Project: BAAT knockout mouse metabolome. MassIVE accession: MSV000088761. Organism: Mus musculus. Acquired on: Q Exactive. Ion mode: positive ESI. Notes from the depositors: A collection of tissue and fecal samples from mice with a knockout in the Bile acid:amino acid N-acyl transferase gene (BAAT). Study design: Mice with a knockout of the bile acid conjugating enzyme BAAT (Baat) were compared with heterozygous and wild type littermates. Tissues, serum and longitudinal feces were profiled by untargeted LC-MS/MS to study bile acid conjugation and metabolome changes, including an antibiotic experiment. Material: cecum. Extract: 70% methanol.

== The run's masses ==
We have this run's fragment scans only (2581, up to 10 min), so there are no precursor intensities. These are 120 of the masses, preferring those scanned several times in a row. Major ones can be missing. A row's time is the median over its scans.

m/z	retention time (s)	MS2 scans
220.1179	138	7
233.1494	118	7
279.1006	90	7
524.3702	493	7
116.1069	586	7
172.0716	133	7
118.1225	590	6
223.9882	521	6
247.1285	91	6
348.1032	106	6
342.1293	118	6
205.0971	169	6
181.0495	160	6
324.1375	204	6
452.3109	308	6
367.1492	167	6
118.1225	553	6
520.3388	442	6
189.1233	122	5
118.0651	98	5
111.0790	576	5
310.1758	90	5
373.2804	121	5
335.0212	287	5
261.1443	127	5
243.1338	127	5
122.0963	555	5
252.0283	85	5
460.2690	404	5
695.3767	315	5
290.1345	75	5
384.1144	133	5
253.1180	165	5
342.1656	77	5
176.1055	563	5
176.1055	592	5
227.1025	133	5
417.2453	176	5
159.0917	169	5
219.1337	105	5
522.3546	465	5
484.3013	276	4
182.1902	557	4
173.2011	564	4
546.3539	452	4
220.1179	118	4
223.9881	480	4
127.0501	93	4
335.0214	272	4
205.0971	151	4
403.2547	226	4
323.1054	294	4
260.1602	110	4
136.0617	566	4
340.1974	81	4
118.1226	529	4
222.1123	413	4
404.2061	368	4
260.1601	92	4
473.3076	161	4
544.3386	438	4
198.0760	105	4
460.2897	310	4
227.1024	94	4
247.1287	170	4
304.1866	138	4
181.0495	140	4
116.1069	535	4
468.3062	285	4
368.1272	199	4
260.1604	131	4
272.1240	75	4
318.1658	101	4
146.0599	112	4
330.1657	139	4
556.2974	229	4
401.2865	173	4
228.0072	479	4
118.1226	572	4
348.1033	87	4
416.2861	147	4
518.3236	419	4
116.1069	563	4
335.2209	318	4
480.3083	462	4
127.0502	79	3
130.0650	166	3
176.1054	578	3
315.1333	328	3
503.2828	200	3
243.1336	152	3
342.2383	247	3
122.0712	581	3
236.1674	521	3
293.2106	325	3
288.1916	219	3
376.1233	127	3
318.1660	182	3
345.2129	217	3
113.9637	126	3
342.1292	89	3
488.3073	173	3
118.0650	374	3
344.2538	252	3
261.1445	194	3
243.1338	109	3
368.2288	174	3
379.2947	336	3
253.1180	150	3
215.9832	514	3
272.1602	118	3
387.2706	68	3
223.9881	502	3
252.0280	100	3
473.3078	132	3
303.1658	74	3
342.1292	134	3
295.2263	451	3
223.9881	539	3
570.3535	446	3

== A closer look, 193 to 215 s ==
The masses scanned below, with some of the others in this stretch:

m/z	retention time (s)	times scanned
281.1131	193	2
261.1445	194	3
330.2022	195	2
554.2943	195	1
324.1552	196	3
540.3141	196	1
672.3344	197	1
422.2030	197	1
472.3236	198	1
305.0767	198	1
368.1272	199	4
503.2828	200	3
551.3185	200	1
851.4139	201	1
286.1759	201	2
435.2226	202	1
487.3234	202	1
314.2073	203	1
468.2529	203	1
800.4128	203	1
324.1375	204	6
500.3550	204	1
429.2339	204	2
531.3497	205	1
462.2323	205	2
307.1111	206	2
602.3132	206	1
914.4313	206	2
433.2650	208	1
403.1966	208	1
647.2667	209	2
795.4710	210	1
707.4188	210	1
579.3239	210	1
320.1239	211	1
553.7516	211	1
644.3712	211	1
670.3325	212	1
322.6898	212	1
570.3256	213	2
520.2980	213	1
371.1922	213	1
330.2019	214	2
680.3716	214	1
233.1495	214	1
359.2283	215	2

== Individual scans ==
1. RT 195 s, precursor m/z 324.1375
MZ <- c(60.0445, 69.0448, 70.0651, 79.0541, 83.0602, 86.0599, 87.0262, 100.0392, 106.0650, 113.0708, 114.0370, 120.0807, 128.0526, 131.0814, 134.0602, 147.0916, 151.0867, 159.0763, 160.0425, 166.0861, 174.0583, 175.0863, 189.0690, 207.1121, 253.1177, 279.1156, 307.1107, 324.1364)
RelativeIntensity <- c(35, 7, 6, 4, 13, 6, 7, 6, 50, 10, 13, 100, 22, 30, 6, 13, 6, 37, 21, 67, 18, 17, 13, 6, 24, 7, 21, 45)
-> Ion formula C15H22N3O3S+; adduct and structure open. (p = 0.92).
Peak assignments:
  m/z 60.0445 C2H6NO+
  m/z 69.0448 C3H5N2+
  m/z 70.0651 C4H8N+
  m/z 79.0541 C6H7+
  m/z 83.0602 C4H7N2+
  m/z 86.0599 C4H8NO+
  m/z 87.0262 C4H7S+
  m/z 100.0392 C4H6NO2+
  m/z 106.0650 C7H8N+
  m/z 113.0708 C5H9N2O+
  m/z 114.0370 C5H8NS+
  m/z 120.0807 C8H10N+
  m/z 128.0526 C6H10NS+
  m/z 131.0814 C5H11N2O2+
  m/z 134.0602 C8H8NO+
  m/z 147.0916 C9H11N2+
  m/z 151.0867 C8H11N2O+
  m/z 159.0763 C6H11N2O3+
  m/z 160.0425 C6H10NO2S+
  m/z 166.0861 C9H12NO2+
  m/z 174.0583 C7H12NO2S+
  m/z 175.0863 C10H11N2O+
  m/z 189.0690 C7H13N2O2S+
  m/z 207.1121 C11H15N2O2+
  m/z 279.1156 C14H19N2O2S+ (loss of CH3NO)
  m/z 307.1107 C15H19N2O3S+ (loss of NH3)
  m/z 324.1364 C15H22N3O3S+ precursor

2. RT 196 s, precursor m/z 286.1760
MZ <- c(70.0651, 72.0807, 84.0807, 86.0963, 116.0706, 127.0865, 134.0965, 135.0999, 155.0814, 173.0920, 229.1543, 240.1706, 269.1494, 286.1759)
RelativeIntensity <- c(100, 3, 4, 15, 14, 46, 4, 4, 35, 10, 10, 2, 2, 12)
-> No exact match. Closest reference: diprotin A, CCC(C)C(N)C(=O)N1CCCC1C(=O)NC(C(=O)O)C(C)CC ([M+H]+ 342.2387), shifted by -56.0626 (-C4H8). That gives C13H23N3O4 ([M+H]+). The formula is firmer than the structure.
Peak assignments:
  m/z 70.0651 C4H8N+
  m/z 72.0807 C4H10N+
  m/z 84.0807 C5H10N+
  m/z 86.0963 C5H12N+
  m/z 116.0706 C5H10NO2+
  m/z 127.0865 C6H11N2O+
  m/z 155.0814 C7H11N2O2+
  m/z 173.0920 C7H13N2O3+
  m/z 229.1543 C11H21N2O3+ (loss of C2H3NO)
  m/z 286.1759 C13H24N3O4+ precursor

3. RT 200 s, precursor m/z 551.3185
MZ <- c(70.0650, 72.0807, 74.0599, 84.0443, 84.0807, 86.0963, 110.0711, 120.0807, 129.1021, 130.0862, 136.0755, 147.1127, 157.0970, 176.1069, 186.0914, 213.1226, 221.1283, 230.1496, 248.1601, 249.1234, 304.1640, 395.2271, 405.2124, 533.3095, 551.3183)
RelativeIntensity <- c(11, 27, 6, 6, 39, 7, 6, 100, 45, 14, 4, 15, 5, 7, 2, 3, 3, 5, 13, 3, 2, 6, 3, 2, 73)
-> C26H43N6O7+; most likely C26H42N6O7 as [M+H]+. No structure assigned. (p = 0.90).
Peak assignments:
  m/z 70.0650 C4H8N+
  m/z 72.0807 C4H10N+
  m/z 74.0599 C3H8NO+
  m/z 84.0443 C4H6NO+
  m/z 84.0807 C5H10N+
  m/z 86.0963 C5H12N+
  m/z 110.0711 C5H8N3+
  m/z 120.0807 C8H10N+
  m/z 129.1021 C6H13N2O+
  m/z 130.0862 C6H12NO2+
  m/z 147.1127 C6H15N2O2+
  m/z 157.0970 C7H13N2O2+
  m/z 176.1069 C11H14NO+
  m/z 230.1496 C10H20N3O3+
  m/z 248.1601 C10H22N3O4+
  m/z 395.2271 C19H31N4O5+
  m/z 551.3183 C26H43N6O7+ precursor
Structure candidates for C26H42N6O7 [M+H]+, most likely first:
  CC(C)C(NC(=O)CN)C(=O)NC(Cc1ccccc1)C(=O)NC(C(=O)NC(CCCCN)C(=O)O)C(C)O (in silico) (0.20)
  other (0.80)

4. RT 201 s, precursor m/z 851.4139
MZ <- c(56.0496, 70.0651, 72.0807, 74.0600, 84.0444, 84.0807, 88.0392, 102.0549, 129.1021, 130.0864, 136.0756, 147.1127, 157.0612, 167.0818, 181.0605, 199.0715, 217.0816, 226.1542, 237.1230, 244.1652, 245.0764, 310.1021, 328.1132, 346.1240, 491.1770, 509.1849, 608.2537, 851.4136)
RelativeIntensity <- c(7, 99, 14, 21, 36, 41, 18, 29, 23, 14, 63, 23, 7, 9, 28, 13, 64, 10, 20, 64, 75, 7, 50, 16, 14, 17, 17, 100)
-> C38H59N8O14+; most likely C38H58N8O14 as [M+H]+. No structure assigned. (p = 0.94).
Peak assignments:
  m/z 56.0496 C3H6N+
  m/z 70.0651 C4H8N+
  m/z 72.0807 C4H10N+
  m/z 74.0600 C3H8NO+
  m/z 84.0444 C4H6NO+
  m/z 84.0807 C5H10N+
  m/z 88.0392 C3H6NO2+
  m/z 102.0549 C4H8NO2+
  m/z 129.1021 C6H13N2O+
  m/z 130.0864 C6H12NO2+
  m/z 136.0756 C8H10NO+
  m/z 147.1127 C6H15N2O2+
  m/z 157.0612 C6H9N2O3+
  m/z 167.0818 C8H11N2O2+
  m/z 181.0605 C8H9N2O3+
  m/z 217.0816 C8H13N2O5+
  m/z 226.1542 C11H20N3O2+
  m/z 237.1230 C12H17N2O3+
  m/z 244.1652 C11H22N3O3+
  m/z 245.0764 C9H13N2O6+
  m/z 328.1132 C13H18N3O7+
  m/z 346.1240 C13H20N3O8+
  m/z 851.4136 C38H59N8O14+ precursor
Structure candidates for C38H58N8O14 [M+H]+, most likely first:
  CC(C)C(NC(=O)C(Cc1ccc(O)cc1)NC(=O)C(NC(=O)C(CCC(=O)O)NC(=O)C(N)CC(=O)O)C(C)O)C(=O)N1CCCC1C(=O)NC(CCCCN)C(=O)O (in silico) (0.15)
  other (0.85)

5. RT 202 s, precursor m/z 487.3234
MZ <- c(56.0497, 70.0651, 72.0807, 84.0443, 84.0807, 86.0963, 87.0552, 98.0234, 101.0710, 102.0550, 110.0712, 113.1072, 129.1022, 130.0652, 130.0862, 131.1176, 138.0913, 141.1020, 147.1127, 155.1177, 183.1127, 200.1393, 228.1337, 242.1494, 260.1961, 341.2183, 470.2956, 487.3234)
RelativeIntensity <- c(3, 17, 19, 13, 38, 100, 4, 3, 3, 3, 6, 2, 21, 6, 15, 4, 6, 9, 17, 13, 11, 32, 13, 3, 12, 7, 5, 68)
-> C22H43N6O6+; most likely C22H42N6O6 as [M+H]+. No structure assigned. (p = 0.99).
Peak assignments:
  m/z 70.0651 C4H8N+
  m/z 72.0807 C4H10N+
  m/z 84.0443 C4H6NO+
  m/z 84.0807 C5H10N+
  m/z 86.0963 C5H12N+
  m/z 87.0552 C3H7N2O+
  m/z 110.0712 C5H8N3+
  m/z 129.1022 C6H13N2O+
  m/z 130.0652 C9H8N+
  m/z 130.0862 C6H12NO2+
  m/z 131.1176 C6H15N2O+
  m/z 138.0913 C8H12NO+
  m/z 141.1020 C7H13N2O+
  m/z 147.1127 C6H15N2O2+
  m/z 155.1177 C8H15N2O+
  m/z 183.1127 C9H15N2O2+
  m/z 200.1393 C9H18N3O2+
  m/z 228.1337 C10H18N3O3+
  m/z 260.1961 C12H26N3O3+
  m/z 341.2183 C16H29N4O4+
  m/z 470.2956 C22H40N5O6+ (loss of NH3)
  m/z 487.3234 C22H43N6O6+ precursor

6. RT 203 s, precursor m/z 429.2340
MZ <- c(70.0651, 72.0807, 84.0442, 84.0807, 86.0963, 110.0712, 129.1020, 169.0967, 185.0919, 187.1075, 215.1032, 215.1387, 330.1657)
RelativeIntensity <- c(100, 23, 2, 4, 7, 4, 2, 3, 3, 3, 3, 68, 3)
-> C19H33N4O7+; most likely C19H32N4O7 as [M+H]+. No structure assigned. (p = 0.99).
Peak assignments:
  m/z 70.0651 C4H8N+
  m/z 72.0807 C4H10N+
  m/z 84.0807 C5H10N+
  m/z 86.0963 C5H12N+
  m/z 110.0712 C5H8N3+
  m/z 215.1387 C10H19N2O3+
Structure candidates for C19H32N4O7 [M+H]+, most likely first:
  CC(C)C(N)C(=O)NC(CC(=O)O)C(=O)N1CCCC1C(=O)NC(C(=O)O)C(C)C (in silico) (0.22)
  other (0.78)

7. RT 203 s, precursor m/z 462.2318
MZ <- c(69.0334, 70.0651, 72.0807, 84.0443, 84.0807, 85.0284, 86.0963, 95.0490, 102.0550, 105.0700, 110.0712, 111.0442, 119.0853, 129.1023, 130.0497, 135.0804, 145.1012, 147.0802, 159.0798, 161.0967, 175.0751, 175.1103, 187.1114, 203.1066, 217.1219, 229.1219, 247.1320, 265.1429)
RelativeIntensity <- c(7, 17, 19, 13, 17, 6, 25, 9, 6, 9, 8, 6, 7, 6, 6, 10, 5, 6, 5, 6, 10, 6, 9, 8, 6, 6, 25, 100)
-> Ion formula C21H36NO10+; adduct and structure open. (p = 0.92).
Peak assignments:
  m/z 69.0334 C4H5O+
  m/z 85.0284 C4H5O2+
  m/z 95.0490 C6H7O+
  m/z 105.0700 C8H9+
  m/z 111.0442 C6H7O2+
  m/z 119.0853 C9H11+
  m/z 135.0804 C9H11O+
  m/z 145.1012 C11H13+
  m/z 147.0802 C10H11O+
  m/z 159.0798 C11H11O+
  m/z 161.0967 C11H13O+
  m/z 175.0751 C11H11O2+
  m/z 187.1114 C13H15O+
  m/z 203.1066 C13H15O2+
  m/z 217.1219 C14H17O2+
  m/z 229.1219 C15H17O2+
  m/z 247.1320 C15H19O3+
  m/z 265.1429 C15H21O4+

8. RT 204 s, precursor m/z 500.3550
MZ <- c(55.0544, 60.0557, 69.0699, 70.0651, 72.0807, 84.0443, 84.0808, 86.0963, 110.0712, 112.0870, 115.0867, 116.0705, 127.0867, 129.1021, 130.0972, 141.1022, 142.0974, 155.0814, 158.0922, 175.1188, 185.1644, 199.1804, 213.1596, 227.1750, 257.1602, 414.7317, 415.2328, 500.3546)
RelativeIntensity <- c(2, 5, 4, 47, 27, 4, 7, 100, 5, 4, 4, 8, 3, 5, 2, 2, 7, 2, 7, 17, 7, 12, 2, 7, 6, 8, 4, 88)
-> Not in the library, but it fragments like leucylisoleucylarginine (CCC(C)C(NC(=O)C(N)CC(C)C)C(=O)NC(CCCN=C(N)N)C(=O)O) offset by +99.0684 = +C5H9NO. That gives C23H45N7O5 ([M+H]+). The formula is firmer than the structure.
Peak assignments:
  m/z 69.0699 C5H9+
  m/z 70.0651 C4H8N+
  m/z 72.0807 C4H10N+
  m/z 84.0443 C4H6NO+
  m/z 84.0808 C5H10N+
  m/z 86.0963 C5H12N+
  m/z 110.0712 C5H8N3+
  m/z 112.0870 C5H10N3+
  m/z 115.0867 C5H11N2O+
  m/z 116.0705 C5H10NO2+
  m/z 129.1021 C6H13N2O+
  m/z 130.0972 C5H12N3O+
  m/z 158.0922 C6H12N3O2+
  m/z 175.1188 C6H15N4O2+
  m/z 185.1644 C10H21N2O+
  m/z 199.1804 C11H23N2O+
  m/z 227.1750 C12H23N2O2+
  m/z 257.1602 C11H21N4O3+
  m/z 500.3546 C23H46N7O5+ precursor

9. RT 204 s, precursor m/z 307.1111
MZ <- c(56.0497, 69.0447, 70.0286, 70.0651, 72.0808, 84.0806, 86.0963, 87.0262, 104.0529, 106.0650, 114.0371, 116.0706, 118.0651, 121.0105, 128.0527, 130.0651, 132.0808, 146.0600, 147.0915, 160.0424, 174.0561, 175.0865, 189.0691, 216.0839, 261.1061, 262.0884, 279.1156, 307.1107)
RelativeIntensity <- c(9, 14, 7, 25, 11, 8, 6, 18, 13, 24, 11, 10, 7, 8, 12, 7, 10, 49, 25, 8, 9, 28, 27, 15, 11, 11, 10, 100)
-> C15H19N2O3S+; most likely C15H18N2O3S as [M+H]+. No structure assigned. (p = 0.75).
Peak assignments:
  m/z 56.0497 C3H6N+
  m/z 69.0447 C3H5N2+
  m/z 70.0286 C3H4NO+
  m/z 70.0651 C4H8N+
  m/z 72.0808 C4H10N+
  m/z 84.0806 C5H10N+
  m/z 86.0963 C5H12N+
  m/z 87.0262 C4H7S+
  m/z 104.0529 C4H10NS+
  m/z 106.0650 C7H8N+
  m/z 114.0371 C5H8NS+
  m/z 116.0706 C5H10NO2+
  m/z 118.0651 C8H8N+
  m/z 121.0105 C7H5S+
  m/z 128.0527 C6H10NS+
  m/z 130.0651 C9H8N+
  m/z 132.0808 C9H10N+
  m/z 146.0600 C9H8NO+
  m/z 147.0915 C9H11N2+
  m/z 160.0424 C6H10NO2S+
  m/z 175.0865 C10H11N2O+
  m/z 189.0691 C7H13N2O2S+
  m/z 216.0839 C13H14NS+ (loss of C2H5NO3)
  m/z 261.1061 C14H17N2OS+ (loss of CH2O2)
  m/z 262.0884 C14H16NO2S+ (loss of CH3NO)
  m/z 279.1156 C14H19N2O2S+ (loss of CO)
  m/z 307.1107 C15H19N2O3S+ precursor

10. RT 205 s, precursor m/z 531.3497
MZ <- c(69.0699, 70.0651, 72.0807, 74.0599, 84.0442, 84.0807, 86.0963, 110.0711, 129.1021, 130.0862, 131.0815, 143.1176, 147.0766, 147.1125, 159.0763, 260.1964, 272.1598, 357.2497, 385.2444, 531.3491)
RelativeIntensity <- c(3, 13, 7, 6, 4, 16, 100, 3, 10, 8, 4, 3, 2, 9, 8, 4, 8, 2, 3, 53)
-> Ion formula C24H47N6O7+; adduct and structure open. (p = 0.98).
Peak assignments:
  m/z 70.0651 C4H8N+
  m/z 72.0807 C4H10N+
  m/z 74.0599 C3H8NO+
  m/z 84.0807 C5H10N+
  m/z 86.0963 C5H12N+
  m/z 129.1021 C6H13N2O+
  m/z 130.0862 C6H12NO2+
  m/z 147.1125 C6H15N2O2+
  m/z 159.0763 C6H11N2O3+
  m/z 260.1964 C12H26N3O3+
  m/z 272.1598 C12H22N3O4+
  m/z 531.3491 C24H47N6O7+ precursor

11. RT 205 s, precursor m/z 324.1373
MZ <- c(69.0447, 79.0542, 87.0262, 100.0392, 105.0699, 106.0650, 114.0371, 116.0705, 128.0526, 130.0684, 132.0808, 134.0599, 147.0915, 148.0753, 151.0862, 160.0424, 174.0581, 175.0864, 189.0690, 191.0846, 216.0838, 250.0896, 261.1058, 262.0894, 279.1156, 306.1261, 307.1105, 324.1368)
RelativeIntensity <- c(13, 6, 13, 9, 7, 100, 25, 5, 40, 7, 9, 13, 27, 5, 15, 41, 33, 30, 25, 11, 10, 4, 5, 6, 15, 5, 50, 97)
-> Elutes with scan 9, and together they fit one molecule, C15H18N2O3S, as [M+H]+ there and [M+NH4]+ here. The ion is then C15H22N3O3S+.
Peak assignments:
  m/z 69.0447 C3H5N2+
  m/z 79.0542 C6H7+
  m/z 87.0262 C4H7S+
  m/z 100.0392 C4H6NO2+
  m/z 105.0699 C8H9+
  m/z 106.0650 C7H8N+
  m/z 114.0371 C5H8NS+
  m/z 116.0705 C5H10NO2+
  m/z 128.0526 C6H10NS+
  m/z 130.0684 C6H12NS+
  m/z 132.0808 C9H10N+
  m/z 134.0599 C8H8NO+
  m/z 147.0915 C9H11N2+
  m/z 148.0753 C9H10NO+
  m/z 151.0862 C8H11N2O+
  m/z 160.0424 C6H10NO2S+
  m/z 174.0581 C7H12NO2S+
  m/z 175.0864 C10H11N2O+
  m/z 189.0690 C7H13N2O2S+
  m/z 191.0846 C7H15N2O2S+
  m/z 216.0838 C13H14NS+
  m/z 261.1058 C14H17N2OS+ (loss of CH5NO2)
  m/z 262.0894 C14H16NO2S+ (loss of CH6N2O)
  m/z 279.1156 C14H19N2O2S+ (loss of CH3NO)
  m/z 306.1261 C15H20N3O2S+ (loss of H2O)
  m/z 307.1105 C15H19N2O3S+ (loss of NH3)
  m/z 324.1368 C15H22N3O3S+ precursor

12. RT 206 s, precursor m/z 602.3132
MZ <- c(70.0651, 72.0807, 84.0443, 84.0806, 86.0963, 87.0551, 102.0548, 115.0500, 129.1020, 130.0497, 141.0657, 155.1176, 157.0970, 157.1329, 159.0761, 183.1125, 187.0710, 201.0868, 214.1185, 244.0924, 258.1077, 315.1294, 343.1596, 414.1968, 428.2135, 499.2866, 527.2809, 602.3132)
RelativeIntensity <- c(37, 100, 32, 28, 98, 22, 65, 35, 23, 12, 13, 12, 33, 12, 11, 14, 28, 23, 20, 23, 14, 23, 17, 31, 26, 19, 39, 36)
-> C25H44N7O10+; most likely C25H43N7O10 as [M+H]+. No structure assigned. (p = 0.98).
Peak assignments:
  m/z 70.0651 C4H8N+
  m/z 72.0807 C4H10N+
  m/z 84.0443 C4H6NO+
  m/z 84.0806 C5H10N+
  m/z 86.0963 C5H12N+
  m/z 87.0551 C3H7N2O+
  m/z 102.0548 C4H8NO2+
  m/z 115.0500 C4H7N2O2+
  m/z 129.1020 C6H13N2O+
  m/z 130.0497 C5H8NO3+
  m/z 141.0657 C6H9N2O2+
  m/z 155.1176 C8H15N2O+
  m/z 157.0970 C7H13N2O2+
  m/z 157.1329 C8H17N2O+
  m/z 159.0761 C6H11N2O3+
  m/z 183.1125 C9H15N2O2+
  m/z 187.0710 C7H11N2O4+
  m/z 201.0868 C8H13N2O4+
  m/z 214.1185 C9H16N3O3+
  m/z 244.0924 C9H14N3O5+
  m/z 258.1077 C10H16N3O5+
  m/z 414.1968 C17H28N5O7+
  m/z 428.2135 C18H30N5O7+
  m/z 499.2866 C22H39N6O7+
  m/z 527.2809 C23H39N6O8+ (loss of C2H5NO2)
  m/z 602.3132 C25H44N7O10+ precursor

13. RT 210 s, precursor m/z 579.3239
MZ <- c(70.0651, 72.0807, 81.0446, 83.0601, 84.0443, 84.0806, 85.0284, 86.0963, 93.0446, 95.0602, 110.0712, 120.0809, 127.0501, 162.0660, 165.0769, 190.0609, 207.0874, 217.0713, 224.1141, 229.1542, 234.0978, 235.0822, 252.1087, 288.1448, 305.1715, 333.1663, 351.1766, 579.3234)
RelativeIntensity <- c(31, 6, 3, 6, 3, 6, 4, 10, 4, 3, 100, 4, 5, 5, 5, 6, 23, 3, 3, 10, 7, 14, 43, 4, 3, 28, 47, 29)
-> C26H43N8O7+; most likely C26H42N8O7 as [M+H]+. No structure assigned. (p = 0.98).
Peak assignments:
  m/z 70.0651 C4H8N+
  m/z 72.0807 C4H10N+
  m/z 83.0601 C4H7N2+
  m/z 84.0806 C5H10N+
  m/z 86.0963 C5H12N+
  m/z 110.0712 C5H8N3+
  m/z 120.0809 C8H10N+
  m/z 127.0501 C5H7N2O2+
  m/z 162.0660 C8H8N3O+
  m/z 165.0769 C7H9N4O+
  m/z 190.0609 C9H8N3O2+
  m/z 207.0874 C9H11N4O2+
  m/z 229.1542 C11H21N2O3+
  m/z 235.0822 C10H11N4O3+
  m/z 252.1087 C10H14N5O3+
  m/z 351.1766 C15H23N6O4+
  m/z 579.3234 C26H43N8O7+ precursor

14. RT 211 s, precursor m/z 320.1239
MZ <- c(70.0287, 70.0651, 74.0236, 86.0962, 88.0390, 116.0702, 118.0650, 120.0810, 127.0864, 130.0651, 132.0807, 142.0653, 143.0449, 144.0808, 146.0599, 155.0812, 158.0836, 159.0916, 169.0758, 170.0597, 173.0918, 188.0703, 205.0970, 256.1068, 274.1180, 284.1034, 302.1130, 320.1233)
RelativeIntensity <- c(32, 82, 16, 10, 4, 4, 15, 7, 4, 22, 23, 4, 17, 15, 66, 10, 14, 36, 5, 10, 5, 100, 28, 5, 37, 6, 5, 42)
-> [M+H]+ of C15H17N3O5; a weak lead is NC(CC(=O)NC(Cc1c[nH]c2ccccc12)C(=O)O)C(=O)O or something close to it. (p = 0.52).
Peak assignments:
  m/z 70.0287 C3H4NO+
  m/z 70.0651 C4H8N+
  m/z 74.0236 C2H4NO2+
  m/z 86.0962 C5H12N+
  m/z 88.0390 C3H6NO2+
  m/z 116.0702 C5H10NO2+
  m/z 118.0650 C8H8N+
  m/z 120.0810 C8H10N+
  m/z 127.0864 C6H11N2O+
  m/z 130.0651 C9H8N+
  m/z 132.0807 C9H10N+
  m/z 142.0653 C10H8N+
  m/z 143.0449 C5H7N2O3+
  m/z 144.0808 C10H10N+
  m/z 146.0599 C9H8NO+
  m/z 155.0812 C7H11N2O2+
  m/z 158.0836 C10H10N2+•
  m/z 159.0916 C10H11N2+
  m/z 169.0758 C11H9N2+
  m/z 170.0597 C11H8NO+
  m/z 173.0918 C7H13N2O3+
  m/z 188.0703 C11H10NO2+
  m/z 205.0970 C11H13N2O2+
  m/z 256.1068 C14H14N3O2+ (loss of CH2O2 + H2O)
  m/z 274.1180 C14H16N3O3+ (loss of CH2O2)
  m/z 284.1034 C15H14N3O3+ (loss of 2 H2O)
  m/z 302.1130 C15H16N3O4+ (loss of H2O)
  m/z 320.1233 C15H18N3O5+ precursor
Structure candidates for C15H17N3O5 [M+H]+, most likely first:
  NC(CC(=O)NC(Cc1c[nH]c2ccccc12)C(=O)O)C(=O)O (0.40)
  aspartyltryptophan, NC(CC(=O)O)C(=O)NC(Cc1c[nH]c2ccccc12)C(=O)O (0.21)
  other (0.39)

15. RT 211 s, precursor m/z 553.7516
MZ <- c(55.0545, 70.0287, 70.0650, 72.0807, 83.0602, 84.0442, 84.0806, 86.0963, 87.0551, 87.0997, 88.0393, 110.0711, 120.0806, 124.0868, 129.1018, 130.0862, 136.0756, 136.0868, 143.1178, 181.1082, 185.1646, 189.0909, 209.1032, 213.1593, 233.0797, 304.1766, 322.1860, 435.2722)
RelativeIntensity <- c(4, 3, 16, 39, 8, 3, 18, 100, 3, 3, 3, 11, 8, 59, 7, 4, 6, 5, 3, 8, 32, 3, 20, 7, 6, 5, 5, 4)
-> Low-mass fragments fit 136.0756 C8H10NO+, 129.1018 C6H13N2O+, 124.0868 C6H10N3+, 120.0806 C8H10N+, 110.0711 C5H8N3+, 86.0963 C5H12N+, 84.0806 C5H10N+, 83.0602 C4H7N2+, 72.0807 C4H10N+, 70.0650 C4H8N+. Possible markers: 86.0963 (leucine or isoleucine immonium), 84.0806 (lysine or pipecolate immonium), 70.0650 (proline immonium).

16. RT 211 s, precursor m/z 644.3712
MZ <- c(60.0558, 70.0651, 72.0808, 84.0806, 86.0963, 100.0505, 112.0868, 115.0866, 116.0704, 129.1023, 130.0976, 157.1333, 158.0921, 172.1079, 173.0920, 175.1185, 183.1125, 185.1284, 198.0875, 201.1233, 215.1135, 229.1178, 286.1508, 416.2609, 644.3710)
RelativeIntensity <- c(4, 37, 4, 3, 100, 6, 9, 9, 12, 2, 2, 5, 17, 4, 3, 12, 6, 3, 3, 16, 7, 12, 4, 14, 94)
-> C27H50N9O9+; most likely C27H49N9O9 as [M+H]+. No structure assigned. (p = 0.99).
Peak assignments:
  m/z 70.0651 C4H8N+
  m/z 72.0808 C4H10N+
  m/z 86.0963 C5H12N+
  m/z 100.0505 C3H6N3O+
  m/z 112.0868 C5H10N3+
  m/z 115.0866 C5H11N2O+
  m/z 116.0704 C5H10NO2+
  m/z 157.1333 C8H17N2O+
  m/z 158.0921 C6H12N3O2+
  m/z 175.1185 C6H15N4O2+
  m/z 183.1125 C9H15N2O2+
  m/z 201.1233 C9H17N2O3+
  m/z 215.1135 C8H15N4O3+
  m/z 229.1178 C10H17N2O4+
  m/z 286.1508 C11H20N5O4+
  m/z 644.3710 C27H50N9O9+ precursor

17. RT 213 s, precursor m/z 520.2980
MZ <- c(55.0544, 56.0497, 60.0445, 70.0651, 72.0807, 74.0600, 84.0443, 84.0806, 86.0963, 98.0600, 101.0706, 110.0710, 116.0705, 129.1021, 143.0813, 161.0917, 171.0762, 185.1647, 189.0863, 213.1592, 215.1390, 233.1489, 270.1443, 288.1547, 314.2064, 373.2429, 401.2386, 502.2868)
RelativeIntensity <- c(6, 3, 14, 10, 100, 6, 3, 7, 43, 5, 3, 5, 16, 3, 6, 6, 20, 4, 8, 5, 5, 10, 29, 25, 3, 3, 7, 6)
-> C22H42N5O9+; most likely C22H41N5O9 as [M+H]+. No structure assigned. (p = 0.97).
Peak assignments:
  m/z 55.0544 C4H7+
  m/z 60.0445 C2H6NO+
  m/z 70.0651 C4H8N+
  m/z 72.0807 C4H10N+
  m/z 74.0600 C3H8NO+
  m/z 84.0806 C5H10N+
  m/z 86.0963 C5H12N+
  m/z 98.0600 C5H8NO+
  m/z 110.0710 C5H8N3+
  m/z 116.0705 C5H10NO2+
  m/z 143.0813 C6H11N2O2+
  m/z 161.0917 C6H13N2O3+
  m/z 171.0762 C7H11N2O3+
  m/z 185.1647 C10H21N2O+
  m/z 189.0863 C7H13N2O4+
  m/z 213.1592 C11H21N2O2+
  m/z 215.1390 C10H19N2O3+
  m/z 233.1489 C10H21N2O4+
  m/z 270.1443 C12H20N3O4+
  m/z 288.1547 C12H22N3O5+
  m/z 401.2386 C18H33N4O6+
  m/z 502.2868 C22H40N5O8+ (loss of H2O)
Structure candidates for C22H41N5O9 [M+H]+, most likely first:
  Seryl-Threonyl-Valyl-Leucyl-Threonine, CC(C)CC(NC(=O)C(NC(=O)C(NC(=O)C(N)CO)C(C)O)C(C)C)C(=O)NC(C(=O)O)C(C)O (0.10)
  other (0.90)

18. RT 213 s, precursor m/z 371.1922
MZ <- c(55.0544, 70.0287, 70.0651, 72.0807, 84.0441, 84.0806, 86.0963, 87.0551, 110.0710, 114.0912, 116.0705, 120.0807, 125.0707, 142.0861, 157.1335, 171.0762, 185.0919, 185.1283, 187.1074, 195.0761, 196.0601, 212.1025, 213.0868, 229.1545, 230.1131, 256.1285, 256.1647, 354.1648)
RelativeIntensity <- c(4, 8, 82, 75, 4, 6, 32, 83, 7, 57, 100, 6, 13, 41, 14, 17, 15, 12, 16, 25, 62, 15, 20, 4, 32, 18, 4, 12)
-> C16H27N4O6+; most likely C16H26N4O6 as [M+H]+. No structure assigned. (p = 0.99).
Peak assignments:
  m/z 55.0544 C4H7+
  m/z 70.0287 C3H4NO+
  m/z 70.0651 C4H8N+
  m/z 72.0807 C4H10N+
  m/z 84.0441 C4H6NO+
  m/z 84.0806 C5H10N+
  m/z 86.0963 C5H12N+
  m/z 87.0551 C3H7N2O+
  m/z 110.0710 C5H8N3+
  m/z 114.0912 C6H12NO+
  m/z 116.0705 C5H10NO2+
  m/z 120.0807 C8H10N+
  m/z 125.0707 C6H9N2O+
  m/z 142.0861 C7H12NO2+
  m/z 157.1335 C8H17N2O+
  m/z 171.0762 C7H11N2O3+
  m/z 185.0919 C8H13N2O3+
  m/z 185.1283 C9H17N2O2+
  m/z 187.1074 C8H15N2O3+
  m/z 195.0761 C9H11N2O3+
  m/z 196.0601 C9H10NO4+
  m/z 212.1025 C9H14N3O3+
  m/z 213.0868 C9H13N2O4+
  m/z 229.1545 C11H21N2O3+
  m/z 230.1131 C9H16N3O4+
  m/z 256.1285 C11H18N3O4+
  m/z 256.1647 C12H22N3O3+
  m/z 354.1648 C16H24N3O6+ (loss of NH3)
Structure candidates for C16H26N4O6 [M+H]+, most likely first:
  CC(=O)NC(C(=O)NC(CC(N)=O)C(=O)N1CCCC1C(=O)O)C(C)C (in silico) (0.10)
  other (0.90)

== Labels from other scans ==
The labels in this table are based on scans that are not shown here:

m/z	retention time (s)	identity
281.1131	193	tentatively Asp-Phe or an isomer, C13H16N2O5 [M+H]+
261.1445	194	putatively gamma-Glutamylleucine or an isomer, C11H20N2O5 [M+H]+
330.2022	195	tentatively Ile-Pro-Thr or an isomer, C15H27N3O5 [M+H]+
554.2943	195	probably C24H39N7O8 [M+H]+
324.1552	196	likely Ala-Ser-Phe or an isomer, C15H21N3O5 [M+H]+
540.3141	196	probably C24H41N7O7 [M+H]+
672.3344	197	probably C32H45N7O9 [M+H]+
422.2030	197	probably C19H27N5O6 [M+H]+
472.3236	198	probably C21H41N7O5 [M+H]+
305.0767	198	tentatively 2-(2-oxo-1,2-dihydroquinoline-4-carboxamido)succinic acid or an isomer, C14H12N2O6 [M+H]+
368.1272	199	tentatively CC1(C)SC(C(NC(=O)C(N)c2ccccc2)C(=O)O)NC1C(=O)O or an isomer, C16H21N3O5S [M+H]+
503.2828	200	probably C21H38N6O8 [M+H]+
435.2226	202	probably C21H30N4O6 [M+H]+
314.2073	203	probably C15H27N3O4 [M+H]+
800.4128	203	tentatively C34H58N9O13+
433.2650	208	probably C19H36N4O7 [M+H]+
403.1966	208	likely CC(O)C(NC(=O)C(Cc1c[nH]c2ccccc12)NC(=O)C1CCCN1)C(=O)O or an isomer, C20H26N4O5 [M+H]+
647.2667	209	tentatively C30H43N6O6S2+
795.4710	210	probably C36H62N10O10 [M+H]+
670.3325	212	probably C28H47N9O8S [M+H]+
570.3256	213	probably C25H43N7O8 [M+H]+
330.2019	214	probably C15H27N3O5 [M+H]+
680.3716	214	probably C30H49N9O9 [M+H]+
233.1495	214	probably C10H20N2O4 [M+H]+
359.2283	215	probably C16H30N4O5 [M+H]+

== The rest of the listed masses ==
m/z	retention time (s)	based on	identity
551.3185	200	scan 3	probably C26H42N6O7 [M+H]+
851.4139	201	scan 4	probably C38H58N8O14 [M+H]+
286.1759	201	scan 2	probably C13H23N3O4 [M+H]+
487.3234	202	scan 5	probably C22H42N6O6 [M+H]+
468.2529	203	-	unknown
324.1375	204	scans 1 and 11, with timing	probably [M+NH4]+ of the molecule that gives 307.1111 (C15H18N2O3S)
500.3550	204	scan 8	probably C23H45N7O5 [M+H]+
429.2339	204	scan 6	probably C19H32N4O7 [M+H]+
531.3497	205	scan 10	C24H47N6O7+
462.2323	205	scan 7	C21H36NO10+
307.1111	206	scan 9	probably C15H18N2O3S [M+H]+
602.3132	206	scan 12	probably C25H43N7O10 [M+H]+
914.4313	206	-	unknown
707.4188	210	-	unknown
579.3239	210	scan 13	probably C26H42N8O7 [M+H]+
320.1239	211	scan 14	tentatively NC(CC(=O)NC(Cc1c[nH]c2ccccc12)C(=O)O)C(=O)O or an isomer, C15H17N3O5 [M+H]+
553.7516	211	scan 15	unknown
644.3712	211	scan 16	probably C27H49N9O9 [M+H]+
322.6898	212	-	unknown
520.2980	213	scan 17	probably C22H41N5O9 [M+H]+
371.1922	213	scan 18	probably C16H26N4O6 [M+H]+

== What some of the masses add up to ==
- At 206 s, 2 masses probably come from one molecule, C15H18N2O3S: 307.1111 [M+H]+ and 324.1375 [M+NH4]+.